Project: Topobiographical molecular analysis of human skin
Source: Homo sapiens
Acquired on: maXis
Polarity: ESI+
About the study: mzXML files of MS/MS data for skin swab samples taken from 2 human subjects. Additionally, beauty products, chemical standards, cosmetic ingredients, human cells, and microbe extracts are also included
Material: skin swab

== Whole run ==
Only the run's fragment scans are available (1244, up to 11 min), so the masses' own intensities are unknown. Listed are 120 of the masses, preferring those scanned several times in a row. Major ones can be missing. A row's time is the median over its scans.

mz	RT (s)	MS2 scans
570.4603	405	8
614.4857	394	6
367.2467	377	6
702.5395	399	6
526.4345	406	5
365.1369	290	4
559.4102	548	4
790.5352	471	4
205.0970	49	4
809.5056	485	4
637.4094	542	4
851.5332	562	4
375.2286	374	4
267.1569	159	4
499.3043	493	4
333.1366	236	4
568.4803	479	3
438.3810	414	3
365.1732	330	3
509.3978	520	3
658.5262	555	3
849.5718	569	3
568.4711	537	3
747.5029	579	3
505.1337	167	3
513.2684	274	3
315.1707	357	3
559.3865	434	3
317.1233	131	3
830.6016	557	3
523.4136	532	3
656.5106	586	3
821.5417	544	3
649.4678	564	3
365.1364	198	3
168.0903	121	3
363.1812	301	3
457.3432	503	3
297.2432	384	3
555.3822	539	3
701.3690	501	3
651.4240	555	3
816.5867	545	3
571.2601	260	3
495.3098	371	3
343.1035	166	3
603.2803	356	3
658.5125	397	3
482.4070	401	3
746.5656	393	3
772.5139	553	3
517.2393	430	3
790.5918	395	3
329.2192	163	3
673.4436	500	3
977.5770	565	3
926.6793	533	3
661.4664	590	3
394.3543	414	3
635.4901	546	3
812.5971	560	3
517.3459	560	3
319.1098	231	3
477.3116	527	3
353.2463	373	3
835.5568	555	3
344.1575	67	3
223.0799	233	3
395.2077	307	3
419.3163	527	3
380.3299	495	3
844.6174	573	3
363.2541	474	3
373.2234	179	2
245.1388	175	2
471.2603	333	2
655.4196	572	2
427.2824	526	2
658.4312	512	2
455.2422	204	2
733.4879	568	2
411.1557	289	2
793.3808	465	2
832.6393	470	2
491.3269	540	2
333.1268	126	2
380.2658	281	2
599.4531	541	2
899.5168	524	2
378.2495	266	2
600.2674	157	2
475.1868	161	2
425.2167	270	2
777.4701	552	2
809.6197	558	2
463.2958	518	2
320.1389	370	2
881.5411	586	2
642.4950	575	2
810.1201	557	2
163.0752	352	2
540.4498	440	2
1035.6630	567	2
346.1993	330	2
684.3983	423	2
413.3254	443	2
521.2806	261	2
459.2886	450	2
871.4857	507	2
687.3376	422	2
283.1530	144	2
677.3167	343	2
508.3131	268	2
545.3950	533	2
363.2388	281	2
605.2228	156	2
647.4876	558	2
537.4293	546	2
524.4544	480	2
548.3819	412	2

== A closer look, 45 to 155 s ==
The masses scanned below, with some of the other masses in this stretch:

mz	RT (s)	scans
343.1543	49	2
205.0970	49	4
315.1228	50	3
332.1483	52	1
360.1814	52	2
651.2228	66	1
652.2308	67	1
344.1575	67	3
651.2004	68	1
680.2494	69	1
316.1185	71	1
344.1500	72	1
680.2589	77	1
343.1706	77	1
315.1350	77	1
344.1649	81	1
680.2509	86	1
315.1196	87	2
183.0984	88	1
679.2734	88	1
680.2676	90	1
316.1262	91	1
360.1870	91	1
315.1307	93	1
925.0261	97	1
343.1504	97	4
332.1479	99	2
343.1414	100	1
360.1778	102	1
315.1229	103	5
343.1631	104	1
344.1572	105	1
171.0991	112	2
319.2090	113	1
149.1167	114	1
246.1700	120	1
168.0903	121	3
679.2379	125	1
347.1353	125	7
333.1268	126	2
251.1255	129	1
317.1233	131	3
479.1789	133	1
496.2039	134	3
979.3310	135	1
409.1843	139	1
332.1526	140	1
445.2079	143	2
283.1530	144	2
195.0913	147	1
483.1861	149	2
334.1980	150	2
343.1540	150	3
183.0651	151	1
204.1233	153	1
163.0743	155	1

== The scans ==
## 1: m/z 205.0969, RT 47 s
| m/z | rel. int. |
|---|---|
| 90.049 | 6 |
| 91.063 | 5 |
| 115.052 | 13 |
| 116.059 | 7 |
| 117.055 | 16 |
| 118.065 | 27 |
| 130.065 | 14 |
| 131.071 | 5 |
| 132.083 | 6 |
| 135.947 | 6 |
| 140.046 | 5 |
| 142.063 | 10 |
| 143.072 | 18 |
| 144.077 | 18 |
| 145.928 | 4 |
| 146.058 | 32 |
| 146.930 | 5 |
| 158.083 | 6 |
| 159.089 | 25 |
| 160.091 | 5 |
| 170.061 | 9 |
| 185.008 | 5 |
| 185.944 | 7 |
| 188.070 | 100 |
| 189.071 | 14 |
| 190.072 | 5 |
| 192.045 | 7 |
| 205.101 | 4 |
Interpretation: [M+H]+ of C11H12N2O2, probably Tryptophan, NC(Cc1c[nH]c2ccccc12)C(=O)O. (p = 0.89). Class: Indoles and derivatives.
Ranked candidates for C11H12N2O2 [M+H]+:
- Tryptophan, NC(Cc1c[nH]c2ccccc12)C(=O)O (0.89)
- not listed (0.11)
Assigned peaks:
- 115.052 C9H7+ (loss of C2H6N2O2)
- 118.065 C8H8N+ (loss of C3H5NO2)
- 130.065 C9H8N+ indolylmethyl (quinolinium)
- 142.063 C10H8N+ (loss of CH5NO2)
- 146.058 C9H8NO+ (loss of C2H5NO)
- 159.089 C10H11N2+ tryptophan immonium
- 170.061 C11H8NO+ (loss of H2O + NH3)
- 188.070 C11H10NO2+ (loss of NH3)

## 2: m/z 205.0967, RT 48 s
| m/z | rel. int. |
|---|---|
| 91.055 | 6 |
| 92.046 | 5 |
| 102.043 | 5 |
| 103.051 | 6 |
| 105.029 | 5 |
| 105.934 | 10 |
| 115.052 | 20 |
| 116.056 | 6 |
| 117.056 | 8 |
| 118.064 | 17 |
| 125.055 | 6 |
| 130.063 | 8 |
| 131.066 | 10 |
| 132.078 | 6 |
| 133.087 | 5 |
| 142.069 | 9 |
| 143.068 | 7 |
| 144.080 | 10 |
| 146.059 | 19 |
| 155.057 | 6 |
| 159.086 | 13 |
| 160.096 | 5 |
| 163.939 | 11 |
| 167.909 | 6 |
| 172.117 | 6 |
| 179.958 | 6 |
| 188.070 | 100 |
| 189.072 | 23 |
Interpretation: Ion C11H13N2O2+, likely [M+H]+ of C11H12N2O2; structure open. (p = 0.82).
Ranked candidates for C11H12N2O2 [M+H]+:
- Tryptophan, NC(Cc1c[nH]c2ccccc12)C(=O)O (0.10)
- 2-(1H-indol-3-ylmethylamino)acetic acid, O=C(O)CNCc1c[nH]c2ccccc12 (0.08)
- not listed (0.82)
Assigned peaks:
- 91.055 C7H7+ (loss of C4H6N2O2)
- 103.051 C3H7N2O2+ (loss of C8H6)
- 115.052 C9H7+ (loss of C2H6N2O2)
- 118.064 C8H8N+ (loss of C3H5NO2)
- 130.063 C9H8N+ (loss of C2H5NO2)
- 144.080 C10H10N+ (loss of CH3NO2)
- 146.059 C9H8NO+ (loss of C2H5NO)
- 188.070 C11H10NO2+ (loss of NH3)

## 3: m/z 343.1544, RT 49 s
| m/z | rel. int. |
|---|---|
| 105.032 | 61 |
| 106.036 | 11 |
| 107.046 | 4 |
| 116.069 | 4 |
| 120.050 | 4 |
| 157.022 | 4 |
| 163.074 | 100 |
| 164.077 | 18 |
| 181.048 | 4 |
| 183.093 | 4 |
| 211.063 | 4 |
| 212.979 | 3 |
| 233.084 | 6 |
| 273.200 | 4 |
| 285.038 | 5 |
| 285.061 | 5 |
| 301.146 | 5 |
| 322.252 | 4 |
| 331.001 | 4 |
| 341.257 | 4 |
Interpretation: [M+H]+ of C20H22O5; best candidate, uncertain: Di(propylene glycol) dibenzoate, CC(COCC(C)OC(=O)c1ccccc1)OC(=O)c1ccccc1. A better scan would help confirm this. (p = 0.51).
Ranked candidates for C20H22O5 [M+H]+:
- Di(propylene glycol) dibenzoate, CC(COCC(C)OC(=O)c1ccccc1)OC(=O)c1ccccc1 (0.51)
- 2-(2-benzoyloxypropoxy)propyl benzoate, CC(COC(=O)c1ccccc1)OCC(C)OC(=O)c1ccccc1 (0.16)
- 3-(3-benzoyloxypropoxy)propyl benzoate, O=C(OCCCOCCCOC(=O)c1ccccc1)c1ccccc1 (0.05)
- 2-(1-benzoyloxypropan-2-yloxy)propyl benzoate, CC(COC(=O)c1ccccc1)OC(C)COC(=O)c1ccccc1 (0.05)
- not listed (0.23)
Assigned peaks:
- 105.032 C7H5O+
- 163.074 C10H11O2+ (loss of C10H12O3)
- 181.048 C9H9O4+ (loss of C11H14O)

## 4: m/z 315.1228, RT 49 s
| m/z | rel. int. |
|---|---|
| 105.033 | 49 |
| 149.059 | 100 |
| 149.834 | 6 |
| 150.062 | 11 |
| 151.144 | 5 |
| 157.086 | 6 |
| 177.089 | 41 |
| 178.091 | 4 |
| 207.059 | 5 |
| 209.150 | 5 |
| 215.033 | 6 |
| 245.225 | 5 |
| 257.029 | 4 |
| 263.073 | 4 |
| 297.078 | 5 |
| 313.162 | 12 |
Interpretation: [M+H]+ of C18H18O5; best candidate, uncertain: Diethylene glycol dibenzoate, O=C(OCCOCCOC(=O)c1ccccc1)c1ccccc1. A better scan would help confirm this. (p = 0.64).
Ranked candidates for C18H18O5 [M+H]+:
- Diethylene glycol dibenzoate, O=C(OCCOCCOC(=O)c1ccccc1)c1ccccc1 (0.64)
- not listed (0.36)
Assigned peaks:
- 105.033 C7H5O+
- 149.059 C9H9O2+ (loss of C9H10O3)
- 157.086 C8H13O3+ (loss of C10H6O2)
- 215.033 C12H7O4+ (loss of C6H12O)

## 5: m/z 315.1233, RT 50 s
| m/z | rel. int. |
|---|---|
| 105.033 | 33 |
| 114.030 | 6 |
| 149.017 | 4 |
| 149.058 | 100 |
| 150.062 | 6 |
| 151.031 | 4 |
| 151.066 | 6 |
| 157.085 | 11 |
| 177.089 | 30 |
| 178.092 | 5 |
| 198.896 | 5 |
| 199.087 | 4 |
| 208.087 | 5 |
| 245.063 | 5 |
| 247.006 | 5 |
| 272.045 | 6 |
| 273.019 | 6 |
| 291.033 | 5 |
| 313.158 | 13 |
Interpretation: [M+H]+ of C18H18O5, probably Diethylene glycol dibenzoate, O=C(OCCOCCOC(=O)c1ccccc1)c1ccccc1. (p = 0.81).
Ranked candidates for C18H18O5 [M+H]+:
- Diethylene glycol dibenzoate, O=C(OCCOCCOC(=O)c1ccccc1)c1ccccc1 (0.81)
- not listed (0.19)
Assigned peaks:
- 105.033 C7H5O+ benzoyl
- 149.058 C9H9O2+ (loss of C9H10O3)
- 157.085 C8H13O3+ (loss of C10H6O2)

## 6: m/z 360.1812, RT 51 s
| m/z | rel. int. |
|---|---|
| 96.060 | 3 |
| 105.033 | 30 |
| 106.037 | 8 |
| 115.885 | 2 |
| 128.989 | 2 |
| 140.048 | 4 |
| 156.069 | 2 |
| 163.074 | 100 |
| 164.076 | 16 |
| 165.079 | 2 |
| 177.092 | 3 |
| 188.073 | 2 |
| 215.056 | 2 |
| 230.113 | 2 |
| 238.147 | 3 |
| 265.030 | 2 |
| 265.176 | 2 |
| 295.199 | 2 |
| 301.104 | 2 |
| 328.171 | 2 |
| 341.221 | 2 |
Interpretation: [M+NH4]+ of C20H22O5; probably Di(propylene glycol) dibenzoate, CC(COCC(C)OC(=O)c1ccccc1)OC(=O)c1ccccc1 or a near isomer. (p = 0.81). Class: Benzene and substituted derivatives.
Ranked candidates for C20H22O5 [M+NH4]+:
- Di(propylene glycol) dibenzoate, CC(COCC(C)OC(=O)c1ccccc1)OC(=O)c1ccccc1 (0.31)
- 2-(2-benzoyloxypropoxy)propyl benzoate, CC(COC(=O)c1ccccc1)OCC(C)OC(=O)c1ccccc1 (0.14)
- 2-(1-benzoyloxypropan-2-yloxy)propyl benzoate, CC(COC(=O)c1ccccc1)OC(C)COC(=O)c1ccccc1 (0.06)
- 3-(3-benzoyloxypropoxy)propyl benzoate, O=C(OCCCOCCCOC(=O)c1ccccc1)c1ccccc1 (0.04)
- not listed (0.45)
Assigned peaks:
- 105.033 C7H5O+
- 163.074 C10H11O2+ (loss of C10H15NO3)

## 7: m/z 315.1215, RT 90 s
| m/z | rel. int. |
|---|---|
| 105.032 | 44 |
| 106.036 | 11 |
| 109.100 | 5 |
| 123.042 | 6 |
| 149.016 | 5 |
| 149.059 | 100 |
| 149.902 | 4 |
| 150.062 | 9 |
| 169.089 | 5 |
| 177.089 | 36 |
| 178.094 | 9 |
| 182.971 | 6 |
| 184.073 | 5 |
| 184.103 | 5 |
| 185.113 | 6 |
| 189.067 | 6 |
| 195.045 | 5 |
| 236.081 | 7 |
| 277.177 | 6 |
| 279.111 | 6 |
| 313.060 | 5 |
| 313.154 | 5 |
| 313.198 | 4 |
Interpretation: [M+H]+ of C18H18O5, probably Diethylene glycol dibenzoate, O=C(OCCOCCOC(=O)c1ccccc1)c1ccccc1. (p = 0.84). Class: Benzene and substituted derivatives.
Ranked candidates for C18H18O5 [M+H]+:
- Diethylene glycol dibenzoate, O=C(OCCOCCOC(=O)c1ccccc1)c1ccccc1 (0.84)
- not listed (0.16)
Assigned peaks:
- 105.032 C7H5O+ benzoyl
- 109.100 C8H13+
- 123.042 C7H7O2+ (loss of C11H12O3)
- 149.059 C9H9O2+ (loss of C9H10O3)
- 189.067 C15H9+

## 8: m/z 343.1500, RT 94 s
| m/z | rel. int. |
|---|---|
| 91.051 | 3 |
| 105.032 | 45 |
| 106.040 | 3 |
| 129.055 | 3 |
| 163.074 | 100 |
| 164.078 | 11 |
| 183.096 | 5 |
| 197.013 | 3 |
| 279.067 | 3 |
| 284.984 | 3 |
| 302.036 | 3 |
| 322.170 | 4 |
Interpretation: [M+H]+ of C20H22O5; probably Di(propylene glycol) dibenzoate, CC(COCC(C)OC(=O)c1ccccc1)OC(=O)c1ccccc1 or a near isomer. (p = 0.84). Class: Benzene and substituted derivatives.
Ranked candidates for C20H22O5 [M+H]+:
- Di(propylene glycol) dibenzoate, CC(COCC(C)OC(=O)c1ccccc1)OC(=O)c1ccccc1 (0.30)
- 2-(2-benzoyloxypropoxy)propyl benzoate, CC(COC(=O)c1ccccc1)OCC(C)OC(=O)c1ccccc1 (0.11)
- 3-(3-benzoyloxypropoxy)propyl benzoate, O=C(OCCCOCCCOC(=O)c1ccccc1)c1ccccc1 (0.10)
- 2-(1-benzoyloxypropan-2-yloxy)propyl benzoate, CC(COC(=O)c1ccccc1)OC(C)COC(=O)c1ccccc1 (0.09)
- not listed (0.40)
Assigned peaks:
- 105.032 C7H5O+
- 163.074 C10H11O2+ (loss of C10H12O3)

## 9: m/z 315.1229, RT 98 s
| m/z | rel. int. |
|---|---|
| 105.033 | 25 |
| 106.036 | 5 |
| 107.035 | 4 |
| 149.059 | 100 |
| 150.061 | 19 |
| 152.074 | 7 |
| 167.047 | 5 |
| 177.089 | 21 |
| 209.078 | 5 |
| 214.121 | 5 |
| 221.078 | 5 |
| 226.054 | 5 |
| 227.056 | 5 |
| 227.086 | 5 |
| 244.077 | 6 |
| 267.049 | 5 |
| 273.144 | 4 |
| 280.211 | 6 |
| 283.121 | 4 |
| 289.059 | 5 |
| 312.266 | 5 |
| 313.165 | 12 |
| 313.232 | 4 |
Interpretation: [M+H]+ of C18H18O5; a weak lead is Diethylene glycol dibenzoate, O=C(OCCOCCOC(=O)c1ccccc1)c1ccccc1 or something close to it. A better scan would help confirm this. (p = 0.61).
Ranked candidates for C18H18O5 [M+H]+:
- Diethylene glycol dibenzoate, O=C(OCCOCCOC(=O)c1ccccc1)c1ccccc1 (0.30)
- not listed (0.70)
Assigned peaks:
- 105.033 C7H5O+
- 149.059 C9H9O2+ (loss of C9H10O3)
- 167.047 C12H7O+ (loss of C6H12O4)
- 209.078 C11H13O4+ (loss of C7H6O)
- 221.078 C12H13O4+ (loss of C6H6O)

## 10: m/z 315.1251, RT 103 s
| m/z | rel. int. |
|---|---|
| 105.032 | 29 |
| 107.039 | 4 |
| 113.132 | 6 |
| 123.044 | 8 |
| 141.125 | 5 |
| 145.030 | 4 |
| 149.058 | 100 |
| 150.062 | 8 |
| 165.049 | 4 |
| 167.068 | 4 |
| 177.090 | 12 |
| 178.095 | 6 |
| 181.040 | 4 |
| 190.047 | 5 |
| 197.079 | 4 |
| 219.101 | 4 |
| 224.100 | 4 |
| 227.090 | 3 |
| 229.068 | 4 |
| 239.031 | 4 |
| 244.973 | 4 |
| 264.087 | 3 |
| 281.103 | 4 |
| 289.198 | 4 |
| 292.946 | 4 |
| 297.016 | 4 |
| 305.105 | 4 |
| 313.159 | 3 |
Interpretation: Best ion formula, uncertain: C18H19O5+. A better scan would help confirm this. (p = 0.64).
Ranked candidates for C18H18O5 [M+H]+:
- Diethylene glycol dibenzoate, O=C(OCCOCCOC(=O)c1ccccc1)c1ccccc1 (0.28)
- not listed (0.72)
Assigned peaks:
- 105.032 C7H5O+
- 123.044 C7H7O2+ (loss of C11H12O3)
- 149.058 C9H9O2+ (loss of C9H10O3)
- 167.068 C9H11O3+ (loss of C9H8O2)

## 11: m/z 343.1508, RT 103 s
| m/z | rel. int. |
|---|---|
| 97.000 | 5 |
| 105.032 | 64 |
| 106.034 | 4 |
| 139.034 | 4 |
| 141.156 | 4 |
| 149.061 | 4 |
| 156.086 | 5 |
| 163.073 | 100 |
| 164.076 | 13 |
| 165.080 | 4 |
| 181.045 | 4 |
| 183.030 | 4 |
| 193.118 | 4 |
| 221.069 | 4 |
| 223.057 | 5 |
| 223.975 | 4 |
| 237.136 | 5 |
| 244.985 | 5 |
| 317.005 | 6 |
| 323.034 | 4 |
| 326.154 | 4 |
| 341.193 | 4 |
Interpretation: [M+H]+ of C20H22O5; a weak lead is Di(propylene glycol) dibenzoate, CC(COCC(C)OC(=O)c1ccccc1)OC(=O)c1ccccc1 or something close to it. A better scan would help confirm this. (p = 0.67).
Ranked candidates for C20H22O5 [M+H]+:
- Di(propylene glycol) dibenzoate, CC(COCC(C)OC(=O)c1ccccc1)OC(=O)c1ccccc1 (0.47)
- 2-(2-benzoyloxypropoxy)propyl benzoate, CC(COC(=O)c1ccccc1)OCC(C)OC(=O)c1ccccc1 (0.16)
- 3-(3-benzoyloxypropoxy)propyl benzoate, O=C(OCCCOCCCOC(=O)c1ccccc1)c1ccccc1 (0.05)
- 2-(1-benzoyloxypropan-2-yloxy)propyl benzoate, CC(COC(=O)c1ccccc1)OC(C)COC(=O)c1ccccc1 (0.05)
- not listed (0.27)
Assigned peaks:
- 105.032 C7H5O+
- 163.073 C10H11O2+ (loss of C10H12O3)
- 223.057 C11H11O5+ (loss of C9H12)

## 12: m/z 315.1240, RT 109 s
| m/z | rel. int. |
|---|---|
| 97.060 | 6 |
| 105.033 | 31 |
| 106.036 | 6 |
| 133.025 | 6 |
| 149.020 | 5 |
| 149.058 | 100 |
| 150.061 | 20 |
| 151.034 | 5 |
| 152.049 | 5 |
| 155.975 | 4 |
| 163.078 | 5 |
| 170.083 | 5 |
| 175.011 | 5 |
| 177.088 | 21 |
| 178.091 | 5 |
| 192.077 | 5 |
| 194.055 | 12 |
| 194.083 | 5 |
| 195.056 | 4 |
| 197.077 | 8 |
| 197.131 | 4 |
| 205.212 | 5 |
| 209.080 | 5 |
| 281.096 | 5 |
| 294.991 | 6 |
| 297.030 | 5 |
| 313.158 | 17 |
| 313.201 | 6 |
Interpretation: [M+H]+ of C18H18O5; best candidate, uncertain: Diethylene glycol dibenzoate, O=C(OCCOCCOC(=O)c1ccccc1)c1ccccc1. (p = 0.60).
Ranked candidates for C18H18O5 [M+H]+:
- Diethylene glycol dibenzoate, O=C(OCCOCCOC(=O)c1ccccc1)c1ccccc1 (0.60)
- not listed (0.40)
Assigned peaks:
- 105.033 C7H5O+
- 149.058 C9H9O2+ (loss of C9H10O3)
- 197.131 C15H17+ (loss of C3H2O5)
- 209.080 C11H13O4+ (loss of C7H6O)

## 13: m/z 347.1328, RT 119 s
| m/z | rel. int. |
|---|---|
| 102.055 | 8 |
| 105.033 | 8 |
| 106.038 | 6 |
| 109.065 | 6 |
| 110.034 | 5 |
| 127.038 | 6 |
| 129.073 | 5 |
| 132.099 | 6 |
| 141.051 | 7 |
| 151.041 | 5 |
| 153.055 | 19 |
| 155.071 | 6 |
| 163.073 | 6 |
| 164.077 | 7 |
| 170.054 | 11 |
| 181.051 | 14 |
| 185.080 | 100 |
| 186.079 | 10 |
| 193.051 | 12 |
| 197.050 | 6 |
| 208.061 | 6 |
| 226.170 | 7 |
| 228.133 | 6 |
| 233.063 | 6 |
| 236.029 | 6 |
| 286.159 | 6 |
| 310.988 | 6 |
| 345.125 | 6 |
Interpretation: Ion C15H23O9+, likely [M+H]+ of C15H22O9; structure open. A better scan would help confirm this. (p = 0.78).
Assigned peaks:
- 105.033 C7H5O+
- 109.065 C7H9O+
- 127.038 C6H7O3+
- 153.055 C8H9O3+ (loss of C7H14O6)
- 155.071 C8H11O3+ (loss of C7H12O6)
- 163.073 C10H11O2+ (loss of C5H12O7)
- 185.080 C9H13O4+ (loss of C6H10O5)
- 233.063 C9H13O7+ (loss of C6H10O2)

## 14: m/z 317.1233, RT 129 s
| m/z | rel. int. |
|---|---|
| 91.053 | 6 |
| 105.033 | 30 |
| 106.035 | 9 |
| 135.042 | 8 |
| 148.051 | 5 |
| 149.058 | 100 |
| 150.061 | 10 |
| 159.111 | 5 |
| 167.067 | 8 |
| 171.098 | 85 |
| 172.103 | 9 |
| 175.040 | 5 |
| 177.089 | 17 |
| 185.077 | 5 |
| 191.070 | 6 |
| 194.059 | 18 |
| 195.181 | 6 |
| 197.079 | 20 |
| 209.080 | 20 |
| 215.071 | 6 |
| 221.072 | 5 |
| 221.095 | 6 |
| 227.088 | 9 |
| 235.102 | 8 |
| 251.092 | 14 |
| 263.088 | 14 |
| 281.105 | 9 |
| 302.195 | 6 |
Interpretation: Ion C14H21O8+, likely [M+H]+ of C14H20O8; structure open. A better scan would help confirm this. (p = 0.86).
Assigned peaks:
- 91.053 C7H7+
- 105.033 C7H5O+
- 135.042 C8H7O2+ (loss of C6H14O6)
- 149.058 C9H9O2+ (loss of C5H12O6)
- 191.070 C11H11O3+
- 197.079 C10H13O4+ (loss of C4H8O4)
- 209.080 C11H13O4+ (loss of C3H8O4)
- 215.071 C13H11O3+
- 227.088 C11H15O5+ (loss of C3H6O3)
- 251.092 C13H15O5+
- 263.088 C14H15O5+ (loss of 3 H2O)

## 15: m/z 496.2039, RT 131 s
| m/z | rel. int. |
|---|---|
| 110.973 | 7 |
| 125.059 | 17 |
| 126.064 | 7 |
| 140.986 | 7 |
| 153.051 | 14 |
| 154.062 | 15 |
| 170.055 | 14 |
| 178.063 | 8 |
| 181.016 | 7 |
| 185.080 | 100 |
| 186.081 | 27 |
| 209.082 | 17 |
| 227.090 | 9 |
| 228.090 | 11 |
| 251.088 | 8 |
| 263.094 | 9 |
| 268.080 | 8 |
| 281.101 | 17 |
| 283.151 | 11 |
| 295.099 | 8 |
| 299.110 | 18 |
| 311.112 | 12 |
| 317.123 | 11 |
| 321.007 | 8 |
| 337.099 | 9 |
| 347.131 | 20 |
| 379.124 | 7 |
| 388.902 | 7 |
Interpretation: Ion C20H34NO13+, likely [M+NH4]+ of C20H30O13; structure open. (p = 0.92).
Ranked candidates for C20H30O13 [M+NH4]+:
- COc1cc(OC2OC(COC3OCC(O)C(O)C3O)C(O)C(O)C2O)cc(OC)c1OC (0.14)
- COc1cc(OC2OC(COC3OC(CO)C(O)C3O)C(O)C(O)C2O)cc(OC)c1OC (0.07)
- Kelampayoside A, COc1cc(OC2OC(COC3OCC(O)(CO)C3O)C(O)C(O)C2O)cc(OC)c1OC (0.06)
- COc1cc(OC)c(OC2OC(COC3OCC(O)(CO)C3O)C(O)C(O)C2O)c(OC)c1 (0.05)
- not listed (0.68)
Assigned peaks:
- 125.059 C7H9O2+
- 178.063 C13H8N+
- 185.080 C9H13O4+
- 227.090 C11H15O5+
- 251.088 C13H15O5+
- 268.080 C12H14NO6+
- 283.151 C15H23O5+
- 295.099 C11H19O9+
- 299.110 C14H19O7+ (loss of C6H15NO6)
- 317.123 C14H21O8+ (loss of C6H13NO5)
- 347.131 C15H23O9+ (loss of C5H11NO4)
- 379.124 C15H23O11+ (loss of C5H11NO2)

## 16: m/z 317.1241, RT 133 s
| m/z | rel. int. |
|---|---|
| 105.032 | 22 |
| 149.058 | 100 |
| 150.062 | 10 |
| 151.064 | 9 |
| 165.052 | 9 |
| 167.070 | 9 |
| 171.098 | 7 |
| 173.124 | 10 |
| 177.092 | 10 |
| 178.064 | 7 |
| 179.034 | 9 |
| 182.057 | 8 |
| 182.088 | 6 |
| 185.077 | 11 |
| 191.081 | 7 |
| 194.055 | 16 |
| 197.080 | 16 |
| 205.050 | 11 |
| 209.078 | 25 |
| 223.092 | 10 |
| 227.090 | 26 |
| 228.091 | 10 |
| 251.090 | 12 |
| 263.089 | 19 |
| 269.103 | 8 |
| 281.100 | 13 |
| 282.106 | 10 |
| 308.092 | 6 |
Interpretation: Ion C14H21O8+, likely [M+H]+ of C14H20O8; structure open. A better scan would help confirm this. (p = 0.81).
Assigned peaks:
- 105.032 C7H5O+
- 149.058 C9H9O2+ (loss of C5H12O6)
- 167.070 C9H11O3+ (loss of C5H10O5)
- 197.080 C10H13O4+ (loss of C4H8O4)
- 205.050 C11H9O4+
- 209.078 C11H13O4+ (loss of C3H8O4)
- 227.090 C11H15O5+ (loss of C3H6O3)
- 251.090 C13H15O5+
- 263.089 C14H15O5+ (loss of 3 H2O)
- 269.103 C13H17O6+ (loss of CH4O2)
- 281.100 C14H17O6+ (loss of 2 H2O)

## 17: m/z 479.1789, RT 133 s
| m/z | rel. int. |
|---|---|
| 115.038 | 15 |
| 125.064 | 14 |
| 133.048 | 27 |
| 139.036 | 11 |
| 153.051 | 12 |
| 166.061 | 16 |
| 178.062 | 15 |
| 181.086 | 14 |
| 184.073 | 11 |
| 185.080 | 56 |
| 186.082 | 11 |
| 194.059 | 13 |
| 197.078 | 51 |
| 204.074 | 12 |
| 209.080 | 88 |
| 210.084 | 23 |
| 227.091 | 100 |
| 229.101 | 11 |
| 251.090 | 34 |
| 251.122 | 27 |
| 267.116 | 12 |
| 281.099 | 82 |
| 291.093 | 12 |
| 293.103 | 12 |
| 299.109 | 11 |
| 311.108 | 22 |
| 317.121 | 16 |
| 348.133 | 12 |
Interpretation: Appears at about the same time as scan 15, and the two masses fit one molecule, C20H30O13, as [M+NH4]+ there and [M+H]+ here. [M+H]+ of C20H30O13; probably Kelampayoside A, COc1cc(OC2OC(COC3OCC(O)(CO)C3O)C(O)C(O)C2O)cc(OC)c1OC or a near isomer. (p = 0.85). Class: Organooxygen compounds.
Ranked candidates for C20H30O13 [M+H]+:
- Kelampayoside A, COc1cc(OC2OC(COC3OCC(O)(CO)C3O)C(O)C(O)C2O)cc(OC)c1OC (0.23)
- COc1cc(OC2OC(COC3OCC(O)C(O)C3O)C(O)C(O)C2O)cc(OC)c1OC (0.03)
- not listed (0.74)
Assigned peaks:
- 115.038 C5H7O3+
- 133.048 C5H9O4+
- 181.086 C10H13O3+
- 185.080 C9H13O4+
- 197.078 C10H13O4+
- 209.080 C11H13O4+
- 227.091 C11H15O5+
- 229.101 C18H13+
- 251.090 C13H15O5+
- 281.099 C14H17O6+ (loss of C6H14O7)
- 291.093 C8H19O11+ (loss of C12H12O2)
- 299.109 C14H19O7+ (loss of C6H12O6)
- 311.108 C15H19O7+ (loss of C5H12O6)
- 317.121 C14H21O8+ (loss of C6H10O5)

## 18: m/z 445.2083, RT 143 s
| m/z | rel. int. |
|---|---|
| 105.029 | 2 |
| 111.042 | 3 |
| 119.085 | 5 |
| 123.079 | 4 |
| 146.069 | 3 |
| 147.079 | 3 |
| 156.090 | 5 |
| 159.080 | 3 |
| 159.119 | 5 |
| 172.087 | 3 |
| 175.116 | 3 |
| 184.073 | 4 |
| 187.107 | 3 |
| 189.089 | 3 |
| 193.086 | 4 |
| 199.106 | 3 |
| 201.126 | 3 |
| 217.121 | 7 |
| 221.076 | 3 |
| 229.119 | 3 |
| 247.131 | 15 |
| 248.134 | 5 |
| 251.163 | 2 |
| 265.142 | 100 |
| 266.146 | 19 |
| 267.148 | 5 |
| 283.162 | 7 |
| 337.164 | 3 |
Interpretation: [M+H]+ of C21H32O10; a weak lead is dihydrophaseic acid 4-O-glucoside, CC(C=CC1(O)C2(C)COC1(C)CC(OC1OC(CO)C(O)C(O)C1O)C2)=CC(=O)O or something close to it. (p = 0.68). Class: Prenol lipids.
Assigned peaks:
- 119.085 C9H11+
- 193.086 C11H13O3+
- 217.121 C14H17O2+
- 247.131 C15H19O3+ (loss of C6H14O7)
- 265.142 C15H21O4+ (loss of C6H12O6)

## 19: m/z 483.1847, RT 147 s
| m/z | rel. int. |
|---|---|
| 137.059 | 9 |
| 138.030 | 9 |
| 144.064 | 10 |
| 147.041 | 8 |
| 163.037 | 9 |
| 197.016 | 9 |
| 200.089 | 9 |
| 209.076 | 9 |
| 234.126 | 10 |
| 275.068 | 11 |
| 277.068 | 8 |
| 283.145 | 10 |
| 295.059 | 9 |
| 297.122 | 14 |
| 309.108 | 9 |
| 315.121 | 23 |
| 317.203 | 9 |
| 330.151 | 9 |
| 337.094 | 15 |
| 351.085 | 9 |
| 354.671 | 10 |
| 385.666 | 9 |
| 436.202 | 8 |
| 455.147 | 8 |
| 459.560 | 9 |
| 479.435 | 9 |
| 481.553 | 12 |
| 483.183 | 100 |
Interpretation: [M+Na]+ of C21H32O11; probably CC(CCc1ccc(O)cc1)OC1OC(COC2OCC(O)(CO)C2O)C(O)C(O)C1O or a near isomer. This ion alone may not settle the call. (p = 0.71).
Assigned peaks:
- 137.059 C8H9O2+
- 147.041 C7H8NaO2+
- 209.076 C9H14NaO4+
- 277.068 C12H14NaO6+
- 295.059 C8H16NaO10+ (loss of C13H16O)
- 309.108 C19H17O4+
- 317.203 C18H30NaO3+ (loss of C3H2O8)
- 455.147 C19H28NaO11+ (loss of C2H4)
- 483.183 C21H32NaO11+ precursor

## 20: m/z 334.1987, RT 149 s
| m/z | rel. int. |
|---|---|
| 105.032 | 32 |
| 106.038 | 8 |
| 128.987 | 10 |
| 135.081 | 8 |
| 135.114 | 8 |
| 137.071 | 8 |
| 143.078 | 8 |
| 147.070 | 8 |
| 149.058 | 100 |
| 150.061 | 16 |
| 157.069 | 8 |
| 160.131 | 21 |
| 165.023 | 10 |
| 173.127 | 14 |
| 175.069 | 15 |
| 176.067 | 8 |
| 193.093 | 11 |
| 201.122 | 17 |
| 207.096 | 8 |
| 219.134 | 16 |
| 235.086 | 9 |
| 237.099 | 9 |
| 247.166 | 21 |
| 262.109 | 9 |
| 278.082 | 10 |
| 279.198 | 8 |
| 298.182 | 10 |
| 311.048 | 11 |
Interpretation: Best ion formula, uncertain: C19H28NO4+. A better scan would help confirm this. (p = 0.79).
Assigned peaks:
- 105.032 C7H5O+
- 135.081 C9H11O+ (loss of C10H17NO3)
- 149.058 C9H9O2+ (loss of C10H19NO2)
- 160.131 C8H18NO2+ (loss of C11H10O2)
- 247.166 C16H23O2+ (loss of C3H5NO2)
- 262.109 C14H16NO4+ (loss of C5H12)
- 298.182 C19H24NO2+ (loss of 2 H2O)

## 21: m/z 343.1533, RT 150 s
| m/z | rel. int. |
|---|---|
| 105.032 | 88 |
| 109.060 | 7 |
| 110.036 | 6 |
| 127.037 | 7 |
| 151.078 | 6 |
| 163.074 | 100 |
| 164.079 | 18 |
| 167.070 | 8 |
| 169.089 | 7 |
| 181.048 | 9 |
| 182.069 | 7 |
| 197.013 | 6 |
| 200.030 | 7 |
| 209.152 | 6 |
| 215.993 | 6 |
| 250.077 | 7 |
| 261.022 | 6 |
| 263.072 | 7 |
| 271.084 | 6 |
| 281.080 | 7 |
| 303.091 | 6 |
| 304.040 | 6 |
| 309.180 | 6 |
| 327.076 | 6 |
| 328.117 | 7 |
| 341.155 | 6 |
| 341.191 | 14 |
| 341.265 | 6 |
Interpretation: [M+H]+ of C20H22O5; a weak lead is Di(propylene glycol) dibenzoate, CC(COCC(C)OC(=O)c1ccccc1)OC(=O)c1ccccc1 or something close to it. (p = 0.63).
Ranked candidates for C20H22O5 [M+H]+:
- Di(propylene glycol) dibenzoate, CC(COCC(C)OC(=O)c1ccccc1)OC(=O)c1ccccc1 (0.41)
- 2-(2-benzoyloxypropoxy)propyl benzoate, CC(COC(=O)c1ccccc1)OCC(C)OC(=O)c1ccccc1 (0.23)
- 3-(3-benzoyloxypropoxy)propyl benzoate, O=C(OCCCOCCCOC(=O)c1ccccc1)c1ccccc1 (0.10)
- 3-(2-benzoyloxypropoxy)propyl benzoate, CC(COCCCOC(=O)c1ccccc1)OC(=O)c1ccccc1 (0.04)
- not listed (0.22)
Assigned peaks:
- 105.032 C7H5O+
- 127.037 C6H7O3+
- 163.074 C10H11O2+ (loss of C10H12O3)
- 167.070 C9H11O3+ (loss of C11H12O2)
- 181.048 C9H9O4+ (loss of C11H14O)
- 281.080 C17H13O4+

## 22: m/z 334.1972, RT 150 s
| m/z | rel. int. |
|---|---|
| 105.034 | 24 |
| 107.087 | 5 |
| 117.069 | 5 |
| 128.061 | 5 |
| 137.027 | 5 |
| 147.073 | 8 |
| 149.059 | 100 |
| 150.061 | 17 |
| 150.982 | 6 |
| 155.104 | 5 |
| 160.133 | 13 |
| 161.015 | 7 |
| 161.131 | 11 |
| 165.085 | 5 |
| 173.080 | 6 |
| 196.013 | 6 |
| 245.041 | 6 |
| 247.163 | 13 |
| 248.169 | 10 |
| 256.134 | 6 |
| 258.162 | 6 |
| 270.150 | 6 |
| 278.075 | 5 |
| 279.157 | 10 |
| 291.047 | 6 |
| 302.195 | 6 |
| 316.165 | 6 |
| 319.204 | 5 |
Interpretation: Best ion formula, uncertain: C19H28NO4+. A better scan would help confirm this. (p = 0.75).
Assigned peaks:
- 105.034 C7H5O+
- 107.087 C8H11+
- 117.069 C9H9+
- 149.059 C9H9O2+ (loss of C10H19NO2)
- 155.104 C9H15O2+ (loss of C10H13NO2)
- 160.133 C8H18NO2+ (loss of C11H10O2)
- 161.131 C12H17+ (loss of C7H11NO4)
- 173.080 C8H13O4+ (loss of C11H15N)
- 256.134 C16H18NO2+
- 270.150 C17H20NO2+
- 279.157 C16H23O4+ (loss of C3H5N)

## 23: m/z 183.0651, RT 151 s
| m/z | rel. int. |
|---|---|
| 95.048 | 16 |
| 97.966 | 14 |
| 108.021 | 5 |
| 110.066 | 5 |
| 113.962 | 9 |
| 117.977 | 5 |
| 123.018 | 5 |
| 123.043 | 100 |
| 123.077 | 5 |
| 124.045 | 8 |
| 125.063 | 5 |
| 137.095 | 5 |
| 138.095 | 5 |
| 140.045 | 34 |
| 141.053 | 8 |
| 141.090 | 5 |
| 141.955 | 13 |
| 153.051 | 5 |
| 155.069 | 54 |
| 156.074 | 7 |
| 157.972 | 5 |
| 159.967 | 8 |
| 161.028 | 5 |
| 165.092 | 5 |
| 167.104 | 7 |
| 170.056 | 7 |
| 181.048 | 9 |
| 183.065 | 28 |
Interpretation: [M+H]+ of C9H10O4; best candidate, uncertain: Syringaldehyde, COc1cc(C=O)cc(OC)c1O. (p = 0.65). Class: Phenols.
Ranked candidates for C9H10O4 [M+H]+:
- Syringaldehyde, COc1cc(C=O)cc(OC)c1O (0.65)
- not listed (0.35)
Assigned peaks:
- 95.048 C6H7O+ (loss of C3H4O3)
- 123.043 C7H7O2+ (loss of C2H4O2)
- 141.053 C7H9O3+ (loss of C2H2O)
- 155.069 C8H11O3+ (loss of CO)
- 183.065 C9H11O4+ precursor

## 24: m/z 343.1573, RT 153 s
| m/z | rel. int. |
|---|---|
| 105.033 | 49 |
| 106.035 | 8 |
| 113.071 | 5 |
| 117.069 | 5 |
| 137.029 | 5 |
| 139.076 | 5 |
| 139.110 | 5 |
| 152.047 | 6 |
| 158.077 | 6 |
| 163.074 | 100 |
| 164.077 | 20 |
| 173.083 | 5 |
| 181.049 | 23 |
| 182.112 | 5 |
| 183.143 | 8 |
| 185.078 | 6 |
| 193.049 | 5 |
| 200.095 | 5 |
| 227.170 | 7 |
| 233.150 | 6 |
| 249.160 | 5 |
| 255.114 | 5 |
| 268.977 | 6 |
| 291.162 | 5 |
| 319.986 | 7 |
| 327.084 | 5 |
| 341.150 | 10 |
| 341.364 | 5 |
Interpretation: [M+H]+ of C20H22O5; best candidate, uncertain: Di(propylene glycol) dibenzoate, CC(COCC(C)OC(=O)c1ccccc1)OC(=O)c1ccccc1. (p = 0.52).
Ranked candidates for C20H22O5 [M+H]+:
- Di(propylene glycol) dibenzoate, CC(COCC(C)OC(=O)c1ccccc1)OC(=O)c1ccccc1 (0.52)
- 3-(3-benzoyloxypropoxy)propyl benzoate, O=C(OCCCOCCCOC(=O)c1ccccc1)c1ccccc1 (0.08)
- 2-(2-benzoyloxypropoxy)propyl benzoate, CC(COC(=O)c1ccccc1)OCC(C)OC(=O)c1ccccc1 (0.07)
- not listed (0.33)
Assigned peaks:
- 105.033 C7H5O+
- 117.069 C9H9+
- 139.076 C8H11O2+
- 139.110 C9H15O+
- 163.074 C10H11O2+ (loss of C10H12O3)
- 181.049 C9H9O4+ (loss of C11H14O)
- 185.078 C9H13O4+ (loss of C11H10O)
- 193.049 C10H9O4+ (loss of C10H14O)

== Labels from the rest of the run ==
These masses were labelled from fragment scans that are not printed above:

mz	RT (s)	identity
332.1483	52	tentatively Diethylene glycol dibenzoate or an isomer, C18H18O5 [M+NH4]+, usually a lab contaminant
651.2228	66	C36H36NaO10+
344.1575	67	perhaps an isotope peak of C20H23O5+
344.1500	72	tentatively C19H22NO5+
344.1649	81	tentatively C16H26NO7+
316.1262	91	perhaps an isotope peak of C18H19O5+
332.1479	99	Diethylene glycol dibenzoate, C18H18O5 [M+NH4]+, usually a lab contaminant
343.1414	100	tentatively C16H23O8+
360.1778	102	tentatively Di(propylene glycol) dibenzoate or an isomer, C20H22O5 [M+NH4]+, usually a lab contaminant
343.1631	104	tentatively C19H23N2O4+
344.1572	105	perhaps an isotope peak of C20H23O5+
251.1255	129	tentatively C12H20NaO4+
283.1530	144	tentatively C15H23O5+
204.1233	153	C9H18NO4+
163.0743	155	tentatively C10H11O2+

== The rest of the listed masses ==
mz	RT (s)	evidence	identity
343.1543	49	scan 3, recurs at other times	tentatively Di(propylene glycol) dibenzoate, C20H22O5 [M+H]+, usually a lab contaminant (perhaps background, or a peak's tail)
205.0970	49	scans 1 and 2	likely Tryptophan, C11H12N2O2 [M+H]+
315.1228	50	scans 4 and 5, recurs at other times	likely Diethylene glycol dibenzoate, C18H18O5 [M+H]+, usually a lab contaminant (perhaps background, or a peak's tail)
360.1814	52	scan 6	likely Di(propylene glycol) dibenzoate or an isomer, C20H22O5 [M+NH4]+, usually a lab contaminant
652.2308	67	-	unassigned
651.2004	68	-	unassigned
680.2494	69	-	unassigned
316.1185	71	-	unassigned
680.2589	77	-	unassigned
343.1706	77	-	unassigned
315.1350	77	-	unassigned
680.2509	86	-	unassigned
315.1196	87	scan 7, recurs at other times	likely Diethylene glycol dibenzoate, C18H18O5 [M+H]+, usually a lab contaminant (perhaps background, or a peak's tail)
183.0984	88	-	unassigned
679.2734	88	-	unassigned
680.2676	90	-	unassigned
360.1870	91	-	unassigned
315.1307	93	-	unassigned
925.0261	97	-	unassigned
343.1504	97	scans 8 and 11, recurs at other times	likely Di(propylene glycol) dibenzoate or an isomer, C20H22O5 [M+H]+, usually a lab contaminant (perhaps background, or a peak's tail)
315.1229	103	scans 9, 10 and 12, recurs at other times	tentatively Diethylene glycol dibenzoate or an isomer, C18H18O5 [M+H]+, usually a lab contaminant (perhaps background, or a peak's tail)
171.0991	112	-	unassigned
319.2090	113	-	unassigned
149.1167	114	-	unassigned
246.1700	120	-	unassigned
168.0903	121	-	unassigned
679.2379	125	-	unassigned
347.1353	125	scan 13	probably C15H22O9 [M+H]+
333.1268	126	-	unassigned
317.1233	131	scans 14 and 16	probably C14H20O8 [M+H]+
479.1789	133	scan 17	likely Kelampayoside A or an isomer, C20H30O13 [M+H]+
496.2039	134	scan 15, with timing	probably [M+NH4]+ of the molecule that gives 479.1789 (likely Kelampayoside A or an isomer)
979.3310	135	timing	probably [2M+Na]+ of the molecule that gives 479.1789 (likely Kelampayoside A or an isomer)
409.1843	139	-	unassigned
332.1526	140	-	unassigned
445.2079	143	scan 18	tentatively dihydrophaseic acid 4-O-glucoside or an isomer, C21H32O10 [M+H]+
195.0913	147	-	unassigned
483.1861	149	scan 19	likely CC(CCc1ccc(O)cc1)OC1OC(COC2OCC(O)(CO)C2O)C(O)C(O)C1O or an isomer, C21H32O11 [M+Na]+
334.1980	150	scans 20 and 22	tentatively C19H28NO4+
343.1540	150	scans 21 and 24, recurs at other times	tentatively Di(propylene glycol) dibenzoate or an isomer, C20H22O5 [M+H]+, usually a lab contaminant (perhaps background, or a peak's tail)
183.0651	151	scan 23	tentatively Syringaldehyde, C9H10O4 [M+H]+

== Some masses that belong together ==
- At 133 s, 3 masses probably come from one molecule, likely Kelampayoside A or an isomer (C20H30O13): 479.1789 [M+H]+, 496.2039 [M+NH4]+ and 979.3310 [2M+Na]+.